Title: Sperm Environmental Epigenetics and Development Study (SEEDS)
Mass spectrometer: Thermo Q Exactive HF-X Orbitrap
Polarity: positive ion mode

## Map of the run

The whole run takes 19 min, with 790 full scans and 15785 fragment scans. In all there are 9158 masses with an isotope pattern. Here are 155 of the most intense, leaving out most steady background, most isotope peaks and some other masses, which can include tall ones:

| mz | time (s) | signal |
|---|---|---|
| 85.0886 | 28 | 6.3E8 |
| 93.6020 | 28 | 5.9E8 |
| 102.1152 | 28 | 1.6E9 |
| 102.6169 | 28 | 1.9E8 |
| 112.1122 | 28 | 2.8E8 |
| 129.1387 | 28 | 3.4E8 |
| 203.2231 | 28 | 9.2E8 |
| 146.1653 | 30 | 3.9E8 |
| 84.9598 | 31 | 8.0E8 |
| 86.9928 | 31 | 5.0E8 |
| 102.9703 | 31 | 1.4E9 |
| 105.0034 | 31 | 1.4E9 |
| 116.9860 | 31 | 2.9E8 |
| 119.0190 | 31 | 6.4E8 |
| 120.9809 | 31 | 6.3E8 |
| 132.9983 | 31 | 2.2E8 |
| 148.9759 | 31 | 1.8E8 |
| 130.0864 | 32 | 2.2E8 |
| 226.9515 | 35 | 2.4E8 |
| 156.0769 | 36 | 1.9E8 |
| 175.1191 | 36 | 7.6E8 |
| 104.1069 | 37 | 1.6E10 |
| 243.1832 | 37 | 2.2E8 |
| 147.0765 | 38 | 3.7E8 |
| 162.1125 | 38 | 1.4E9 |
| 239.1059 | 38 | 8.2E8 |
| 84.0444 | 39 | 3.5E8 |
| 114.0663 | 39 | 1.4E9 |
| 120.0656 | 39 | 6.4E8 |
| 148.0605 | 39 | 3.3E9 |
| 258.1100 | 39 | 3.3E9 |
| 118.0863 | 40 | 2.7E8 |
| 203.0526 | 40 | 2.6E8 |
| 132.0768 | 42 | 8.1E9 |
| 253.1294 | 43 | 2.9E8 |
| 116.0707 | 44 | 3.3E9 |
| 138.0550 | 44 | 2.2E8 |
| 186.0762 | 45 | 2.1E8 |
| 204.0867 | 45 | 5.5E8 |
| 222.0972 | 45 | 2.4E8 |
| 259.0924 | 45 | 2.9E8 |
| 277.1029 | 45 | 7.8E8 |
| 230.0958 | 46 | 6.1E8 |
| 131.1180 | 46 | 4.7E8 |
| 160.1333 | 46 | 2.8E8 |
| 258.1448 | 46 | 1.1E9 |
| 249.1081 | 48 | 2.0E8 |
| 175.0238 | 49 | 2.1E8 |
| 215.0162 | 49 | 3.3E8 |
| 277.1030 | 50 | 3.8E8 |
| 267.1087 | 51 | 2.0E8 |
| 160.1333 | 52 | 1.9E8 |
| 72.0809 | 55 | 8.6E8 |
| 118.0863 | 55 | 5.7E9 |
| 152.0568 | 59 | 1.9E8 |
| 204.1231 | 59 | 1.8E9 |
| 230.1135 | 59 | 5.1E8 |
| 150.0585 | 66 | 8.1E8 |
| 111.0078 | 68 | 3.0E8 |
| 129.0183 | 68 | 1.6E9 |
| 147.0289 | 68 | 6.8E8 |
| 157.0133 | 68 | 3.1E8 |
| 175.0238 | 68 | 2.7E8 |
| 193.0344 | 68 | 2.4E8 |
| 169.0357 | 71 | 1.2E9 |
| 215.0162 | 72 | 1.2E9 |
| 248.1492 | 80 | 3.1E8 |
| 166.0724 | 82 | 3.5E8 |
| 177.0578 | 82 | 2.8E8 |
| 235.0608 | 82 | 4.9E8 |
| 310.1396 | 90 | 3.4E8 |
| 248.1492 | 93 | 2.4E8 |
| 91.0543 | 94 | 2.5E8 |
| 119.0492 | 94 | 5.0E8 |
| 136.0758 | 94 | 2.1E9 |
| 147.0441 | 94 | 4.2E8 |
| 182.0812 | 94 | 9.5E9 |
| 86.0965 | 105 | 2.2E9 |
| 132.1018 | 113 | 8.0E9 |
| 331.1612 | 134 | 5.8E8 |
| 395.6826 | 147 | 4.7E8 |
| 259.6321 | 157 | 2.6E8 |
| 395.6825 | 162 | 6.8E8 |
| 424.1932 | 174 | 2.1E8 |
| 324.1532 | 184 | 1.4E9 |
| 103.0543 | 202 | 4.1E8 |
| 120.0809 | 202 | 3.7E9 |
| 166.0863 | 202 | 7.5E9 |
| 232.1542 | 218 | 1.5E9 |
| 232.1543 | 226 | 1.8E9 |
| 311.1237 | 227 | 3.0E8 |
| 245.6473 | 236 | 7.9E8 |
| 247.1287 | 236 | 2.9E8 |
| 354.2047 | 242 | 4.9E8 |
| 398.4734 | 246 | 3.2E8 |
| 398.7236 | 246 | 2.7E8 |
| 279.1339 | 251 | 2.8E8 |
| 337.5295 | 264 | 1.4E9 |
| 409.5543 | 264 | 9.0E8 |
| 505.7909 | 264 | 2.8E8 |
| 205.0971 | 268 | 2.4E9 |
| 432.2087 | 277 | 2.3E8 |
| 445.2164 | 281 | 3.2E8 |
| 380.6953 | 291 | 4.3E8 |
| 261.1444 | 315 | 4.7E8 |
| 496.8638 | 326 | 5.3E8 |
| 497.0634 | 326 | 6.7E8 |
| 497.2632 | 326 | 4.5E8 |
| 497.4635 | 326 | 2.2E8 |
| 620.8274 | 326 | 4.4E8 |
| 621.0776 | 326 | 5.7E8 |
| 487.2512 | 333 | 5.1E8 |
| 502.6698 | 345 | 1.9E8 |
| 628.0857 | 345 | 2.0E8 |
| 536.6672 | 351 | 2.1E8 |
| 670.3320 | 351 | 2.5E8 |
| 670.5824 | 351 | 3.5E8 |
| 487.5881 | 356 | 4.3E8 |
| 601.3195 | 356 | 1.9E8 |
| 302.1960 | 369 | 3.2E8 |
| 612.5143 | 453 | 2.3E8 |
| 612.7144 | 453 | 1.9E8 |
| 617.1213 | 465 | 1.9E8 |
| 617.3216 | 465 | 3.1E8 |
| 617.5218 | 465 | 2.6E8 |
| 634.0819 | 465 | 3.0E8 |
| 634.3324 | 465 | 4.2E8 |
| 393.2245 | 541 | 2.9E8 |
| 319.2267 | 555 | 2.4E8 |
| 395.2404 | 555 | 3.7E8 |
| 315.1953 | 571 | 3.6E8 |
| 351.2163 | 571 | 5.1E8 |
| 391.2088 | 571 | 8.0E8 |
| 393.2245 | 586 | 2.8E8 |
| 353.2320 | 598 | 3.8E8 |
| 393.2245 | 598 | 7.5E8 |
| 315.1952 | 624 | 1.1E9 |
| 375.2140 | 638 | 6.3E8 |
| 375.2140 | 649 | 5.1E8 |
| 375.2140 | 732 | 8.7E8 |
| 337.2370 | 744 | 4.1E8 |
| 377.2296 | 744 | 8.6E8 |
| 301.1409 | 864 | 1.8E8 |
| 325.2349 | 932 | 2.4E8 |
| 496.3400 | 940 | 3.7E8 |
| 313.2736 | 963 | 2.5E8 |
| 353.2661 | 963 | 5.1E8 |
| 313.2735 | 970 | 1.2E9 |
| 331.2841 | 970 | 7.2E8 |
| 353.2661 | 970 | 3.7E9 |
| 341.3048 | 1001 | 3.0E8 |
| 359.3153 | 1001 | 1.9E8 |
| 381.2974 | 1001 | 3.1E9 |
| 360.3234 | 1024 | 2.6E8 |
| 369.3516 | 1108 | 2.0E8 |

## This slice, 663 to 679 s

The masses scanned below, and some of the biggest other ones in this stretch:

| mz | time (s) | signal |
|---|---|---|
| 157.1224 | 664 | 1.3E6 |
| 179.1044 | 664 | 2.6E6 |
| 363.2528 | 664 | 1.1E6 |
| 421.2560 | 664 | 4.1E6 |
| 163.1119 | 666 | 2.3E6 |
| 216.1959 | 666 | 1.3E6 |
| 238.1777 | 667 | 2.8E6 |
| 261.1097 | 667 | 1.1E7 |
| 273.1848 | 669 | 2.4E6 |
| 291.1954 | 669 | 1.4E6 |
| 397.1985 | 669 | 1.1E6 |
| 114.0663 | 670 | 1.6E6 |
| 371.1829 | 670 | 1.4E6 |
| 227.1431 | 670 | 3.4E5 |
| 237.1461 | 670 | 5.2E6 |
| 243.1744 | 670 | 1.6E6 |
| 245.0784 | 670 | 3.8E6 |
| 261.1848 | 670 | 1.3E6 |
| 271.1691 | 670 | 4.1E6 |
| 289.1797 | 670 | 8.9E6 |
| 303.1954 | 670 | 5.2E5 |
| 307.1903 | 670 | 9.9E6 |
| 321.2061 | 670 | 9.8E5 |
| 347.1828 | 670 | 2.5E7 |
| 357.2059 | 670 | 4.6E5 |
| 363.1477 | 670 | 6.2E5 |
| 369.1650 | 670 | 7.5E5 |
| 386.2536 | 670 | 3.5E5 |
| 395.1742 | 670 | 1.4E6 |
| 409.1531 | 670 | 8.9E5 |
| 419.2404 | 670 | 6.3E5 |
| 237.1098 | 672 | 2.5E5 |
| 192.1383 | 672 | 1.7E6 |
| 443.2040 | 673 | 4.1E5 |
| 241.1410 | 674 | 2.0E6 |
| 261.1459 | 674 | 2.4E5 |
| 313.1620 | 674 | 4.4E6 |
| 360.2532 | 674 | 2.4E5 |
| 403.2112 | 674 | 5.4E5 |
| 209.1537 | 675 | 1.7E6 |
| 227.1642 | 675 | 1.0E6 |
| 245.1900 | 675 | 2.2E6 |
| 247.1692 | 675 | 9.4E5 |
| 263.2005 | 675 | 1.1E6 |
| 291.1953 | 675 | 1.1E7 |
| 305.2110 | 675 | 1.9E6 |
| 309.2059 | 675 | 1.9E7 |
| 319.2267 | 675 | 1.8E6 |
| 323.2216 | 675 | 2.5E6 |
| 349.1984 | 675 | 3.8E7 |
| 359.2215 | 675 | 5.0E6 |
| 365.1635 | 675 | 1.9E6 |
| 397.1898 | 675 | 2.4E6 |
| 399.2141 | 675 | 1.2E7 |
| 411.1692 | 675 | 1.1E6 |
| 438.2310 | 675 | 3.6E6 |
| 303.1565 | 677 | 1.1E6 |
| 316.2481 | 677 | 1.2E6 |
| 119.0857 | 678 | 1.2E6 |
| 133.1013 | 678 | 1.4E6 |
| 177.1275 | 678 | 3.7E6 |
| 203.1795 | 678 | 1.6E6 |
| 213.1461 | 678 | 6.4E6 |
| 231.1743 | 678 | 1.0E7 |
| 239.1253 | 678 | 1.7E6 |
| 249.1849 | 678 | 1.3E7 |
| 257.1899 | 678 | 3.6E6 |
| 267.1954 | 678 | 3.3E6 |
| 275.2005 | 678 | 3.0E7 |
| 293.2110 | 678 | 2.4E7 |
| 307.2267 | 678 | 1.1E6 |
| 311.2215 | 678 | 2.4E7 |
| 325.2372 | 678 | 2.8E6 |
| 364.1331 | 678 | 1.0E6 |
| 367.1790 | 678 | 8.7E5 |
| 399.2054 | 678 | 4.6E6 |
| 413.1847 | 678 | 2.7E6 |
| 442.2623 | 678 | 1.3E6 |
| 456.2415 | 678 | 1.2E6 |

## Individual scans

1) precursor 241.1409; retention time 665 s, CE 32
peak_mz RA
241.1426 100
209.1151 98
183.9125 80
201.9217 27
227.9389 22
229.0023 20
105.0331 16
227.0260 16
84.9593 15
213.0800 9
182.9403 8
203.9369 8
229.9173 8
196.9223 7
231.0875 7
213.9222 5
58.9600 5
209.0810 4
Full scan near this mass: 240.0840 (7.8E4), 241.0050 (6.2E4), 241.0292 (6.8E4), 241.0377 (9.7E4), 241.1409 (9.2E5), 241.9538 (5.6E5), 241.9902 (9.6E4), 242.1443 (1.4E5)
Best ion formula, uncertain: C11H22NaO4+. A better scan would help confirm this.

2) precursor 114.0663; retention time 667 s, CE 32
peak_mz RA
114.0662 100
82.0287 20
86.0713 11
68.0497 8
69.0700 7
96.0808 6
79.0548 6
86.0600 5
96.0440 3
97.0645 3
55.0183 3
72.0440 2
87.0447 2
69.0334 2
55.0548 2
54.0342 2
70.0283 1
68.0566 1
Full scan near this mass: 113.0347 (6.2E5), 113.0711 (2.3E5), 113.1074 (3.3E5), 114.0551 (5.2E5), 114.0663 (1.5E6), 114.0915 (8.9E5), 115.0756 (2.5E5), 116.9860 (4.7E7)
Composition C4H8N3O+; not identified further.

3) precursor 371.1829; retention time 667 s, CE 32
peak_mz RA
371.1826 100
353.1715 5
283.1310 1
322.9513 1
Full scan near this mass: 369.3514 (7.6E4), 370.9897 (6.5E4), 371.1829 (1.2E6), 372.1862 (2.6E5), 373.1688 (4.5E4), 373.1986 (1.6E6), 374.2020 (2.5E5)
C20H28NaO5+; most likely C20H28O5 as [M+Na]+. No structure assigned. (p = 0.75).
Peak formulas, by exact mass:
- 283.1310 C16H20NaO3+ loss of C4H8O2
- 353.1715 C20H26NaO4+ loss of H2O
- 371.1826 C20H28NaO5+ precursor
Ranked candidates for C20H28O5 [M+Na]+:
- Isocohumulone, CC(C)=CCC(=O)C1(O)C(O)=C(C(=O)C(C)C)C(=O)C1CC=C(C)C: 0.08
- Elisapterosin A, CC1CC2C3C(C)(C)OC4(O)C(=O)C5(O)C(C)CCC1C25C(=O)C34C: 0.03
- not listed: 0.89

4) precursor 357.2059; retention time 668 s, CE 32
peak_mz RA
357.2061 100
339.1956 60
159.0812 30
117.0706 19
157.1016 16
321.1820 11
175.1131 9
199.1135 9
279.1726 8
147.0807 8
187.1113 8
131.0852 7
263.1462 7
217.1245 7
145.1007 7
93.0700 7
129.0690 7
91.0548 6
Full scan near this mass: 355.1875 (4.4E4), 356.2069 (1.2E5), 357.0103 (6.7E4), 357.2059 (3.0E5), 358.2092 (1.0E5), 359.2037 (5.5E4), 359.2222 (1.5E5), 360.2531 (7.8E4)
Composition C22H29O4+; not identified further. (p = 0.94).
Peak formulas, by exact mass:
- 91.0548 C7H7+
- 93.0700 C7H9+
- 117.0706 C9H9+
- 129.0690 C10H9+
- 131.0852 C10H11+
- 145.1007 C11H13+
- 147.0807 C10H11O+
- 157.1016 C12H13+
- 159.0812 C11H11O+
- 187.1113 C13H15O+
- 339.1956 C22H27O3+ loss of H2O
- 357.2061 C22H29O4+ precursor
Ranked candidates for C22H28O4 [M+H]+:
- Kahweol acetate, CC(=O)OCC1(O)CC23CCC4c5ccoc5C=CC4(C)C2CCC1C3: 0.14
- CCC12CCC3C4CCC(=O)C=C4C=CC3C1CCC2(O)C=CC(=O)O: 0.04
- not listed: 0.82

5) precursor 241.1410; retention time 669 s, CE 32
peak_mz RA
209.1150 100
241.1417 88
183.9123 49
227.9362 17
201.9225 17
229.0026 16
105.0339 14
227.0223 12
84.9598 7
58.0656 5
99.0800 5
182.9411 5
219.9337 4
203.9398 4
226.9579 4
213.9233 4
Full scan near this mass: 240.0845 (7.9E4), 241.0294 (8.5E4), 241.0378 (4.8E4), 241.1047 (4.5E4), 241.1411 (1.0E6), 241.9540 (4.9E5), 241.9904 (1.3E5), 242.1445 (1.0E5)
Best ion formula, uncertain: C11H22NaO4+. A better scan would help confirm this.

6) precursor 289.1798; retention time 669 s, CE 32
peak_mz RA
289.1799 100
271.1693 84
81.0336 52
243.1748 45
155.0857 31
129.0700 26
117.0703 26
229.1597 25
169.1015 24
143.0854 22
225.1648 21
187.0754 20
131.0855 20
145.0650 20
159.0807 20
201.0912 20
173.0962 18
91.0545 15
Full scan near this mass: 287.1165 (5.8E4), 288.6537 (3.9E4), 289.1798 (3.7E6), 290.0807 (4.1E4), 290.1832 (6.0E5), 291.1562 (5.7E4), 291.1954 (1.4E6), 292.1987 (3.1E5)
Composition C18H25O3+; not identified further. (p = 0.99).
Peak formulas, by exact mass:
- 81.0336 C5H5O+
- 91.0545 C7H7+
- 117.0703 C9H9+
- 129.0700 C10H9+
- 131.0855 C10H11+
- 143.0854 C11H11+
- 145.0650 C10H9O+
- 155.0857 C12H11+
- 159.0807 C11H11O+
- 169.1015 C13H13+
- 173.0962 C12H13O+
- 187.0754 C12H11O2+
- 201.0912 C13H13O2+ loss of C5H12O
- 225.1648 C17H21+ loss of CH2O2 + H2O
- 229.1597 C16H21O+ loss of C2H4O2
- 243.1748 C17H23O+ loss of CH2O2
- 271.1693 C18H23O2+ loss of H2O
- 289.1799 C18H25O3+ precursor

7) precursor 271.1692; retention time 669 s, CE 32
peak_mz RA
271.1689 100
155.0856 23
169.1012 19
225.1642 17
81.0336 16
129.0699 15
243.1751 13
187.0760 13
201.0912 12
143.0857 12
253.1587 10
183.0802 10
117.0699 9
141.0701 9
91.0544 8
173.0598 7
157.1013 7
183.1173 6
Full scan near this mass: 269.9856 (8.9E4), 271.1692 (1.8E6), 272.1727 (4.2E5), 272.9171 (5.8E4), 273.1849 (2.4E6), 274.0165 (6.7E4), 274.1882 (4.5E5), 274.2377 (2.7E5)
Composition C18H23O2+; not identified further. (p = 0.99).
Peak formulas, by exact mass:
- 81.0336 C5H5O+
- 91.0544 C7H7+
- 117.0699 C9H9+
- 129.0699 C10H9+
- 141.0701 C11H9+
- 143.0857 C11H11+
- 155.0856 C12H11+
- 157.1013 C12H13+
- 169.1012 C13H13+
- 173.0598 C11H9O2+ loss of C7H14
- 183.0802 C13H11O+ loss of C5H12O
- 183.1173 C14H15+ loss of C4H8O2
- 187.0760 C12H11O2+ loss of C6H12
- 201.0912 C13H13O2+ loss of C5H10
- 225.1642 C17H21+ loss of CH2O2
- 243.1751 C17H23O+ loss of CO
- 253.1587 C18H21O+ loss of H2O
- 271.1689 C18H23O2+ precursor

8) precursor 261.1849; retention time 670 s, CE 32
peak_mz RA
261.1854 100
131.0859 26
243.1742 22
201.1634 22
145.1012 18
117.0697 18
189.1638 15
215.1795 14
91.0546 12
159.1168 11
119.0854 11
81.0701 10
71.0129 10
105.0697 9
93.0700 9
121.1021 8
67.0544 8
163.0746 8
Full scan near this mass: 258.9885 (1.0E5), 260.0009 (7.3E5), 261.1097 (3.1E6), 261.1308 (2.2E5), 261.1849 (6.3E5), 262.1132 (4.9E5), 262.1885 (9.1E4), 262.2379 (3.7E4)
Tentatively the lipid FA 17:4;O (C17H26O3, [M+H-H2O]+). (p = 0.51) The spectrum may be mixed.
Peak formulas, by exact mass:
- 67.0544 C5H7+
- 71.0129 C3H3O2+
- 81.0701 C6H9+
- 91.0546 C7H7+
- 93.0700 C7H9+
- 105.0697 C8H9+
- 117.0697 C9H9+
- 119.0854 C9H11+
- 121.1021 C9H13+
- 131.0859 C10H11+
- 145.1012 C11H13+
- 159.1168 C12H15+
- 163.0746 C10H11O2+ loss of C7H14
- 189.1638 C14H21+ loss of C3H4O2
- 201.1634 C15H21+ loss of C2H4O2
- 215.1795 C16H23+ loss of CH2O2
- 243.1742 C17H23O+ loss of H2O
- 261.1854 C17H25O2+ precursor

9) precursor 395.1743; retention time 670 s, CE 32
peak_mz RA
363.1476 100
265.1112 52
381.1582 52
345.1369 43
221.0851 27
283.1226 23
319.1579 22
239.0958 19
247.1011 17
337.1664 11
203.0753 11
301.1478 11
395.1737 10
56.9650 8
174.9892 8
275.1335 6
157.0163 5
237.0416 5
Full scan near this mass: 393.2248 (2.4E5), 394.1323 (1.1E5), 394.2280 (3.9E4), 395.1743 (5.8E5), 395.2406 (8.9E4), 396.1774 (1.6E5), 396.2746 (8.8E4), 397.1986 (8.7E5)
Reads as calcium adduct ion (CaC16H34NO5Cl+). (p = 0.50)

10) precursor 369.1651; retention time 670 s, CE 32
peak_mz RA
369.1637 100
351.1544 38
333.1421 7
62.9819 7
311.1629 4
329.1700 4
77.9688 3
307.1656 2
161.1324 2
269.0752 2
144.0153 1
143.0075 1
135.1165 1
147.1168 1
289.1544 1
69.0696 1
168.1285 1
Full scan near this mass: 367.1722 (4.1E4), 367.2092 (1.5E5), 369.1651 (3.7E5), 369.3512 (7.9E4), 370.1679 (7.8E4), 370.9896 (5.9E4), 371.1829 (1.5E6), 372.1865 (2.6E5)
Losses from the precursor: H2O to 351.1544. Low-mass fragments fit 161.1324 C12H17+.

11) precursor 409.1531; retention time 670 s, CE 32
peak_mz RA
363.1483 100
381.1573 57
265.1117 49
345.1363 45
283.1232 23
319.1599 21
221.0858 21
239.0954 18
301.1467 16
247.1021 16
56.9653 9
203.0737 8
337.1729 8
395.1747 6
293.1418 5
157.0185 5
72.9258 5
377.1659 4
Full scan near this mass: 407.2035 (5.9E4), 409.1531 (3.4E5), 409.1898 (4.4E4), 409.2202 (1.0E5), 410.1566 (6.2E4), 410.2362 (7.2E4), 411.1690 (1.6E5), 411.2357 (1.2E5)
Losses from the precursor: CH2O2 to 363.1483, CH2O2 + H2O to 345.1363.

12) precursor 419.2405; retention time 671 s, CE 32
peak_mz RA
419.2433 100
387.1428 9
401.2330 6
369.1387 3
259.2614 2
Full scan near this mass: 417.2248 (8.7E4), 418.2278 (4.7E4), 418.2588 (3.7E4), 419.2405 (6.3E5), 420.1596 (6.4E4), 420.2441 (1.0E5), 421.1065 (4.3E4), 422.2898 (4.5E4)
Composition C22H36NaO6+; not identified further. A better scan would help confirm this.

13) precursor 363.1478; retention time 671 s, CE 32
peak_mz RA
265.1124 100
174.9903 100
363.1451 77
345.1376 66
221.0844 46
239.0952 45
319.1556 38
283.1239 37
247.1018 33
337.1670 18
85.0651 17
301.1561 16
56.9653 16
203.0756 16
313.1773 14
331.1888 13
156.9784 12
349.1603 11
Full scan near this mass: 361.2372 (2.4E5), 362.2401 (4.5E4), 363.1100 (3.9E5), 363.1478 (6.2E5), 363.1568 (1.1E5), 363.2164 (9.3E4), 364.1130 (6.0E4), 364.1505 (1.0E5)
Reads as calcium adduct ion (CaC15H30NO4Cl+). (p = 0.68)

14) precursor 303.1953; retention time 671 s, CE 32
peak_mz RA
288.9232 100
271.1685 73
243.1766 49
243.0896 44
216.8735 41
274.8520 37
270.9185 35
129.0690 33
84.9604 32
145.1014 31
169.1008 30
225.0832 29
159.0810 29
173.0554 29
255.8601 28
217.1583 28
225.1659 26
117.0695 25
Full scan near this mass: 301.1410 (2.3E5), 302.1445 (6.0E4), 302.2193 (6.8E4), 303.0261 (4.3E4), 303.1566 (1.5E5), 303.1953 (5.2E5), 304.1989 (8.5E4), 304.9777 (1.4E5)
Composition C19H27O3+; not identified further. A better scan would help confirm this.

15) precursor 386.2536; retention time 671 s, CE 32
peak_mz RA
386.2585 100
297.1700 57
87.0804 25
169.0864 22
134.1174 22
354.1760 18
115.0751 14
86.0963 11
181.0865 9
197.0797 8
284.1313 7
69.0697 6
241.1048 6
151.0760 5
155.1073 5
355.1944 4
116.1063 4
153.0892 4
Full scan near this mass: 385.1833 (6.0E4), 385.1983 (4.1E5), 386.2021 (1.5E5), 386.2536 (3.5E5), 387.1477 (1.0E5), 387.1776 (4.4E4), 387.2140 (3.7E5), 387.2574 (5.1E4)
Ranked ion formulas (unconfirmed): C20H36NO6+ 0.84. Assuming C20H36NO6+: assigned product ions: 297.1700 C16H25O5+, 181.0865 C10H13O3+, 169.0864 C9H13O3+, 155.1073 C9H15O2+, 151.0760 C9H11O2+, 134.1174 C6H16NO2+, 116.1063 C6H14NO+, 115.0751 C6H11O2+, 87.0804 C5H11O+, 86.0963 C5H12N+, 69.0697 C5H9+.

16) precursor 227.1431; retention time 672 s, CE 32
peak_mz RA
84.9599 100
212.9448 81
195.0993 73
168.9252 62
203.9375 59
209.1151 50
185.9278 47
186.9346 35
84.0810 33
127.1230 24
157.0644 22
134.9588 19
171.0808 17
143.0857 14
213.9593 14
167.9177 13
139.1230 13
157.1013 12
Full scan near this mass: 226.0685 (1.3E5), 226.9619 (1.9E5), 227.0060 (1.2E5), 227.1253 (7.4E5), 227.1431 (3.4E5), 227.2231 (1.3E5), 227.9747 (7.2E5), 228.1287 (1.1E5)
Low-mass fragments fit 157.1013 C12H13+, 143.0857 C11H11+. The spectrum may be mixed.

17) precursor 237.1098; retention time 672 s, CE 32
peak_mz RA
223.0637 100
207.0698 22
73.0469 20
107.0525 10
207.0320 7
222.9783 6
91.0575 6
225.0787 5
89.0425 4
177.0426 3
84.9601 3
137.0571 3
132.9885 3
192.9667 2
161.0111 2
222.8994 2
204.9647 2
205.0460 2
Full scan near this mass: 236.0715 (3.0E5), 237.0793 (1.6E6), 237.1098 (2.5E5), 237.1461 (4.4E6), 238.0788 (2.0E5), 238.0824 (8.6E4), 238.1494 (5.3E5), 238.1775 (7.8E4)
Reads as siloxane background ion. (p = 0.95) The spectrum may be mixed.

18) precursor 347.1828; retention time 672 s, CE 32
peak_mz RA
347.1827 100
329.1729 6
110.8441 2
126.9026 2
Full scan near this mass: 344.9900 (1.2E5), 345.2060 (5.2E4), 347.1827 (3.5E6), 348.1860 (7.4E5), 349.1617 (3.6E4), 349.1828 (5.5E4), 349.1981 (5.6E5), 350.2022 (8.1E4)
Best ion formula, uncertain: C18H28NaO5+. (p = 0.62).
Peak formulas, by exact mass:
- 329.1729 C18H26NaO4+ loss of H2O
- 347.1827 C18H28NaO5+ precursor
Ranked candidates for C18H28O5 [M+Na]+:
- CCC1C(=O)CC(O)C1C=CC(O)CC=CCCCCC(=O)O: 0.28
- CCC1C(O)CC(=O)C1C=CC(O)CC=CCCCCC(=O)O: 0.04
- not listed: 0.68

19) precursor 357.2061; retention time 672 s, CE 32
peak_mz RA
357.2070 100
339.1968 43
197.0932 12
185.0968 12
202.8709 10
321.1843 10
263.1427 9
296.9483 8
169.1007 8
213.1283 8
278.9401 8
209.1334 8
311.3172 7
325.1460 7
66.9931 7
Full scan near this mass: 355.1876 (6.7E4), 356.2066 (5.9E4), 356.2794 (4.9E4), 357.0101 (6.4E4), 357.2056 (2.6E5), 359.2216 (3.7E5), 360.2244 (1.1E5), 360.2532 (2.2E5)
Best ion formula, uncertain: C22H29O4+. (p = 0.83).
Peak formulas, by exact mass:
- 169.1007 C13H13+
- 185.0968 C13H13O+
- 209.1334 C16H17+
- 213.1283 C15H17O+
- 263.1427 C19H19O+
- 321.1843 C22H25O2+ loss of 2 H2O
- 339.1968 C22H27O3+ loss of H2O
- 357.2070 C22H29O4+ precursor

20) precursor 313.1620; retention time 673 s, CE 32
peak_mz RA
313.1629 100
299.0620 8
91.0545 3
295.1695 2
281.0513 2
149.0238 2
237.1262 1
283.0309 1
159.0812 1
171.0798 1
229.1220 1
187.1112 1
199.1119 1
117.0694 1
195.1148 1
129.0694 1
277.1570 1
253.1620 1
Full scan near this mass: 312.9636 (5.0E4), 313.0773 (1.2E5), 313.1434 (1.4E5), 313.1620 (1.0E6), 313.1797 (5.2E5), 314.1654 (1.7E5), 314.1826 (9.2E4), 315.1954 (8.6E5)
Low-mass fragments fit 91.0545 C7H7+. Possible markers: 91.0545 (benzyl or tropylium).

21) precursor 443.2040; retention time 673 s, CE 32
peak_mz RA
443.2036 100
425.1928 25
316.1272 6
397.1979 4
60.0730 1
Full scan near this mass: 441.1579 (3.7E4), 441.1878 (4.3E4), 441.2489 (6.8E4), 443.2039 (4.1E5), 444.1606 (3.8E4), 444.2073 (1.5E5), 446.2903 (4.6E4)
Best ion formula, uncertain: C23H32NaO7+. (p = 0.76).
Peak formulas, by exact mass:
- 397.1979 C22H30NaO5+ loss of CH2O2
- 425.1928 C23H30NaO6+ loss of H2O
- 443.2036 C23H32NaO7+ precursor
Ranked candidates for C23H32O7 [M+Na]+:
- O=C(O)C1(CCCCCc2cc(O)c(CCCCC3(C(=O)O)CC3)c(O)c2O)CC1: 0.10
- O=C(O)C1(CCCCCc2c(O)cc(CCCCC3(C(=O)O)CC3)c(O)c2O)CC1: 0.10
- O=C(O)C1(CCCCCc2c(O)c(O)cc(CCCCC3(C(=O)O)CC3)c2O)CC1: 0.09
- O=C(O)C1(CCCCCc2c(O)c(O)cc(O)c2CCCCC2(C(=O)O)CC2)CC1: 0.09
- O=C(O)C1(CCCCCc2c(CCCCC3(C(=O)O)CC3)cc(O)c(O)c2O)CC1: 0.08
- not listed: 0.54

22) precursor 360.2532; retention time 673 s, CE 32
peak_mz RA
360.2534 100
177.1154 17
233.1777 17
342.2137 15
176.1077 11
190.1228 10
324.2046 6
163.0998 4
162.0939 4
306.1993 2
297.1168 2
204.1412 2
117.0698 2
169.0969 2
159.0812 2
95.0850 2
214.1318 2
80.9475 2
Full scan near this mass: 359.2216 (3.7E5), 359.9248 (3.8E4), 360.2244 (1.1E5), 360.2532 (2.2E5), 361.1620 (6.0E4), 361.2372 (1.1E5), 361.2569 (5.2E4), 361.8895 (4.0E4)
Composition C22H34NO3+; not identified further. (p = 0.90).
Peak formulas, by exact mass:
- 95.0850 C7H11+
- 117.0698 C9H9+
- 159.0812 C11H11O+
- 163.0998 C10H13NO+•
- 176.1077 C11H14NO+
- 177.1154 C11H15NO+•
- 190.1228 C12H16NO+
- 233.1777 C15H23NO+•
- 360.2534 C22H34NO3+ precursor

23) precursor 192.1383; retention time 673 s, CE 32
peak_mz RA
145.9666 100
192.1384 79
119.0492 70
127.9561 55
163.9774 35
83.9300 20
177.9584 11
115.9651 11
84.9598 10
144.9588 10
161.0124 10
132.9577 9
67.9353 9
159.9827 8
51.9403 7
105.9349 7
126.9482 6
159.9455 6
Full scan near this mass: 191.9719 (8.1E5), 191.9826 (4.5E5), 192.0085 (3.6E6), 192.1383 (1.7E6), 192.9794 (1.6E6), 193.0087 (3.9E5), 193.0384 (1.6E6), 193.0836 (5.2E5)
Composition C12H18NO+; not identified further. Some main peaks are unassigned, so the spectrum may be mixed. The spectrum may be mixed.

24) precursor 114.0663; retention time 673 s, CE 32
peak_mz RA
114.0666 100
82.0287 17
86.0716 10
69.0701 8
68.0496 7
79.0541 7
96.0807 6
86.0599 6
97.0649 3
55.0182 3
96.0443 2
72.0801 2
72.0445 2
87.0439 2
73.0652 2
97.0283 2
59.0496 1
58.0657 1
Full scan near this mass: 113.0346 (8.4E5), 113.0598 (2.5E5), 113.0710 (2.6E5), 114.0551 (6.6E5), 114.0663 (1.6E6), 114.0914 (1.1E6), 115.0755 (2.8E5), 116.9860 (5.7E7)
Composition C4H8N3O+; not identified further. The spectrum may be mixed.

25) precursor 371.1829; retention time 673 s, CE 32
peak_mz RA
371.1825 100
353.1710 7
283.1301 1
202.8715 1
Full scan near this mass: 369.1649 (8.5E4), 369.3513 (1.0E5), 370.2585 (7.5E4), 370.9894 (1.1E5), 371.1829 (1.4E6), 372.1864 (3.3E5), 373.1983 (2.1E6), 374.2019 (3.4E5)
Best ion formula, uncertain: C20H28NaO5+.

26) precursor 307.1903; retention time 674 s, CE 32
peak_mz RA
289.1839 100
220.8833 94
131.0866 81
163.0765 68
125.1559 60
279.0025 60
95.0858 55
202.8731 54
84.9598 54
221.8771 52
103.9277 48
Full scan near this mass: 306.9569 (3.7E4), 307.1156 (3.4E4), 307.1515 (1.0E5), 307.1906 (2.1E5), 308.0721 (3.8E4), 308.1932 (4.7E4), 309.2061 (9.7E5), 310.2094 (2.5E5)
Composition C18H27O4+; not identified further. A better scan would help confirm this.

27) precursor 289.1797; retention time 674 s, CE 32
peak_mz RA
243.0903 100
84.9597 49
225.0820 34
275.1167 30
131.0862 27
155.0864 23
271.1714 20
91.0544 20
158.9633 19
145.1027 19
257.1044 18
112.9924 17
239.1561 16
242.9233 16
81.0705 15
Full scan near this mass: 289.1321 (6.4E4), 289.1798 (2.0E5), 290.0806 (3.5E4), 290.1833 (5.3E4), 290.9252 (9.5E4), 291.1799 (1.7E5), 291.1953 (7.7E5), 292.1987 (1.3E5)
Composition C18H25O3+; not identified further. A better scan would help confirm this. Some main peaks are unassigned, so the spectrum may be mixed.

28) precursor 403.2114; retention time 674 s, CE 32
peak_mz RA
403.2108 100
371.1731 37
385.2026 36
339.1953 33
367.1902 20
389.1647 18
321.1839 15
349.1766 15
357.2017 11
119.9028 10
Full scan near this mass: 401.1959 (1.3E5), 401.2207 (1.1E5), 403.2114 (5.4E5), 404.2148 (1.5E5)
Best ion formula, uncertain: C23H31O6+. A better scan would help confirm this.

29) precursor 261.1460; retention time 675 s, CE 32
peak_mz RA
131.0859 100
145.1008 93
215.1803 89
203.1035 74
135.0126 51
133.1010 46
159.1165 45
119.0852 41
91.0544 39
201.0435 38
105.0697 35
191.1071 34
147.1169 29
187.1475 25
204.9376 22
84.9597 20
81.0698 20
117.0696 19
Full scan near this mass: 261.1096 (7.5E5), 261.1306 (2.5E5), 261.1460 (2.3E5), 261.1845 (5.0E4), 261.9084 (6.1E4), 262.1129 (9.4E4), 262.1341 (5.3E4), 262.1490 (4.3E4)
Low-mass fragments fit 147.1169 C11H15+, 133.1010 C10H13+, 119.0852 C9H11+, 105.0697 C8H9+, 91.0544 C7H7+, 81.0698 C6H9+. Possible markers: 91.0544 (benzyl or tropylium). The spectrum may be mixed.

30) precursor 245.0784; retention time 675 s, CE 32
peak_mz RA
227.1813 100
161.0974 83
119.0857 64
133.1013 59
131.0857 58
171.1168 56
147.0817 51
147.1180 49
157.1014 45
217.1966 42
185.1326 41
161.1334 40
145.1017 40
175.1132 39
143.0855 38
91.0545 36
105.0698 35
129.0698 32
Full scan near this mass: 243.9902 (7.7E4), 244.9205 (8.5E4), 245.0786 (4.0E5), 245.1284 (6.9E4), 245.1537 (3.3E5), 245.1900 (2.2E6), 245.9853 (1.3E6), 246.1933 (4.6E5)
Best ion formula, uncertain: C12H14NaO4+. The spectrum may be mixed.

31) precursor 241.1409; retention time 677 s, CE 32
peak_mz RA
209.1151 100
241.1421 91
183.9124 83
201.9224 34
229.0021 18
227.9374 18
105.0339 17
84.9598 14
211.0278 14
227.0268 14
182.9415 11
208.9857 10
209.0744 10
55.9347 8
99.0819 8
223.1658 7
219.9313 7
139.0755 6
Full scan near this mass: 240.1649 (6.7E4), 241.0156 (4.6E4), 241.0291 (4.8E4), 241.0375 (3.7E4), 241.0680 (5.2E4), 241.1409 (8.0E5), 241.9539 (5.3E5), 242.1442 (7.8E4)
Losses from the precursor: CH4O to 209.1151.

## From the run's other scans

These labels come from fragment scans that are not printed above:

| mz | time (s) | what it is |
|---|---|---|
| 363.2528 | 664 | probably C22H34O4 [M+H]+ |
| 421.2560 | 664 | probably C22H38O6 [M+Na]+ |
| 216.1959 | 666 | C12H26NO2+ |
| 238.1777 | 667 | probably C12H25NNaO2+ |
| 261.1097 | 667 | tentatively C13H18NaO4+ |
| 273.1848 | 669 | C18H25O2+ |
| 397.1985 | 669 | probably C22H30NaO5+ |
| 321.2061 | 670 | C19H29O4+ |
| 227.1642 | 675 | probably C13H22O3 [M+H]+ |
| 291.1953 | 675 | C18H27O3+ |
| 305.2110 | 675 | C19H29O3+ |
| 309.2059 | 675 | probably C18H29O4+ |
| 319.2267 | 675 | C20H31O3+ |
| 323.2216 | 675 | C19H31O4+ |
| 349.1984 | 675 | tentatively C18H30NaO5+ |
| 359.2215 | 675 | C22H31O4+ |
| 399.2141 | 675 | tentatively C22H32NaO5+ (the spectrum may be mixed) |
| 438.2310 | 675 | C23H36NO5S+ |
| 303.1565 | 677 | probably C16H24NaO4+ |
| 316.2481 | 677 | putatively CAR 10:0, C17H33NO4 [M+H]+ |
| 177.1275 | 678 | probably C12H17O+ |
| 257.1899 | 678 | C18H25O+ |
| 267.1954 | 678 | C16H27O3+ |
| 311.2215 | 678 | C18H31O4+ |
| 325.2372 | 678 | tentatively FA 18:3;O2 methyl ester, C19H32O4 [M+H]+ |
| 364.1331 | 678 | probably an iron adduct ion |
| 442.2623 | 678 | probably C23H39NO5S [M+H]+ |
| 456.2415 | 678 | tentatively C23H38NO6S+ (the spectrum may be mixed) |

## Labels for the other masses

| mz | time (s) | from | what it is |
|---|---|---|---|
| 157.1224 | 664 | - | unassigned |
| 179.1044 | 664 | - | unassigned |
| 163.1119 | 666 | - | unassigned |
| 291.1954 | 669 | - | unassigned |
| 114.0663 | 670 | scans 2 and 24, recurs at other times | probably C4H8N3O+ (perhaps background, or a peak's tail) |
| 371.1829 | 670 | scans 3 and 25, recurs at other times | probably C20H28O5 [M+Na]+ (perhaps background, or a peak's tail) |
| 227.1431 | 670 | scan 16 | unassigned |
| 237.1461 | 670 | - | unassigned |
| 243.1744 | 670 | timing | probably [M+H-2H2O]+ of the molecule that gives 261.1848 (tentatively FA 17:4;O) |
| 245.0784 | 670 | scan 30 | tentatively C12H14NaO4+ (the spectrum may be mixed) |
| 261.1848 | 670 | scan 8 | tentatively FA 17:4;O, C17H26O3 [M+H-H2O]+ (the spectrum may be mixed) |
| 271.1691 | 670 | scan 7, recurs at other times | C18H23O2+ (perhaps background, or a peak's tail) |
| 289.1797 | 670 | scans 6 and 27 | C18H25O3+ |
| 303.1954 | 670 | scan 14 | probably C19H27O3+ |
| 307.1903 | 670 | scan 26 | probably C18H27O4+ |
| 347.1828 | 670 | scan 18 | tentatively C18H28NaO5+ |
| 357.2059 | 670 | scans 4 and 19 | C22H29O4+ |
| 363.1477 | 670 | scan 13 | probably a calcium adduct ion |
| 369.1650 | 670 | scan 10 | unassigned |
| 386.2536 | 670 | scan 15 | unassigned |
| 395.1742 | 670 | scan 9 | probably a calcium adduct ion |
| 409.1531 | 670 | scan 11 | unassigned |
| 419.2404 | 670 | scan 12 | probably C22H36NaO6+ |
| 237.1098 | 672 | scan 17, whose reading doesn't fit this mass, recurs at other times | unassigned (perhaps background, or a peak's tail) |
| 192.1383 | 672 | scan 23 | probably C12H18NO+ (the spectrum may be mixed) |
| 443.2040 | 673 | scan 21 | tentatively C23H32NaO7+ |
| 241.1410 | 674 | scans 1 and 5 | tentatively C11H22NaO4+ |
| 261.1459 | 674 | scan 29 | unassigned |
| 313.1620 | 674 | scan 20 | unassigned |
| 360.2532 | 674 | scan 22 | C22H34NO3+ |
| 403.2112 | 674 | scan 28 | tentatively C23H31O6+ |
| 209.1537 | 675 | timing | probably [M+H-H2O]+ of the molecule that gives 227.1642 (C13H22O3) |
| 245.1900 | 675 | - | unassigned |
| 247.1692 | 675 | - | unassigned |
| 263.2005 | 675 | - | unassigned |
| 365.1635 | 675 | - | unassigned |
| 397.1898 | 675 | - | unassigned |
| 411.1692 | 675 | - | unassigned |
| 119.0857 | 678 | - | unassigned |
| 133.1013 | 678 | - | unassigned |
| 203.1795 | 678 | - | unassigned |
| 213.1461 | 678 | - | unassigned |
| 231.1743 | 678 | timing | probably [M+H-2H2O]+ of the molecule that gives 267.1954 (C16H26O3) |
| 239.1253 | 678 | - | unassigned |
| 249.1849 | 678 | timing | probably [M+H-H2O]+ of the molecule that gives 267.1954 (C16H26O3) |
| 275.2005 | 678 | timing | probably [M+H-2H2O]+ of the molecule that gives 311.2215 (C18H30O4) |
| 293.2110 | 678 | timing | probably [M+H-H2O]+ of the molecule that gives 311.2215 (C18H30O4) |
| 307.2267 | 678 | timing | probably [M+H-H2O]+ of the molecule that gives 325.2372 (tentatively FA 18:3;O2 methyl ester) |
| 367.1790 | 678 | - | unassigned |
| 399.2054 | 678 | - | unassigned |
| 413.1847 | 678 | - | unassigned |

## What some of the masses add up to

- At 670 s, 2 masses probably come from one molecule, tentatively FA 17:4;O (C17H26O3): 261.1848 [M+H-H2O]+ and 243.1744 [M+H-2H2O]+.
- At 675 s, 2 masses probably come from one molecule, C13H22O3: 227.1642 [M+H]+ and 209.1537 [M+H-H2O]+.
- At 678 s, 2 masses probably come from one molecule, tentatively FA 18:3;O2 methyl ester (C19H32O4): 325.2372 [M+H]+ and 307.2267 [M+H-H2O]+.
- At 678 s, 3 masses probably come from one molecule, C18H30O4: 311.2215 [M+H]+, 293.2110 [M+H-H2O]+ and 275.2005 [M+H-2H2O]+.
- At 678 s, 3 masses probably come from one molecule, C16H26O3: 267.1954 [M+H]+, 249.1849 [M+H-H2O]+ and 231.1743 [M+H-2H2O]+.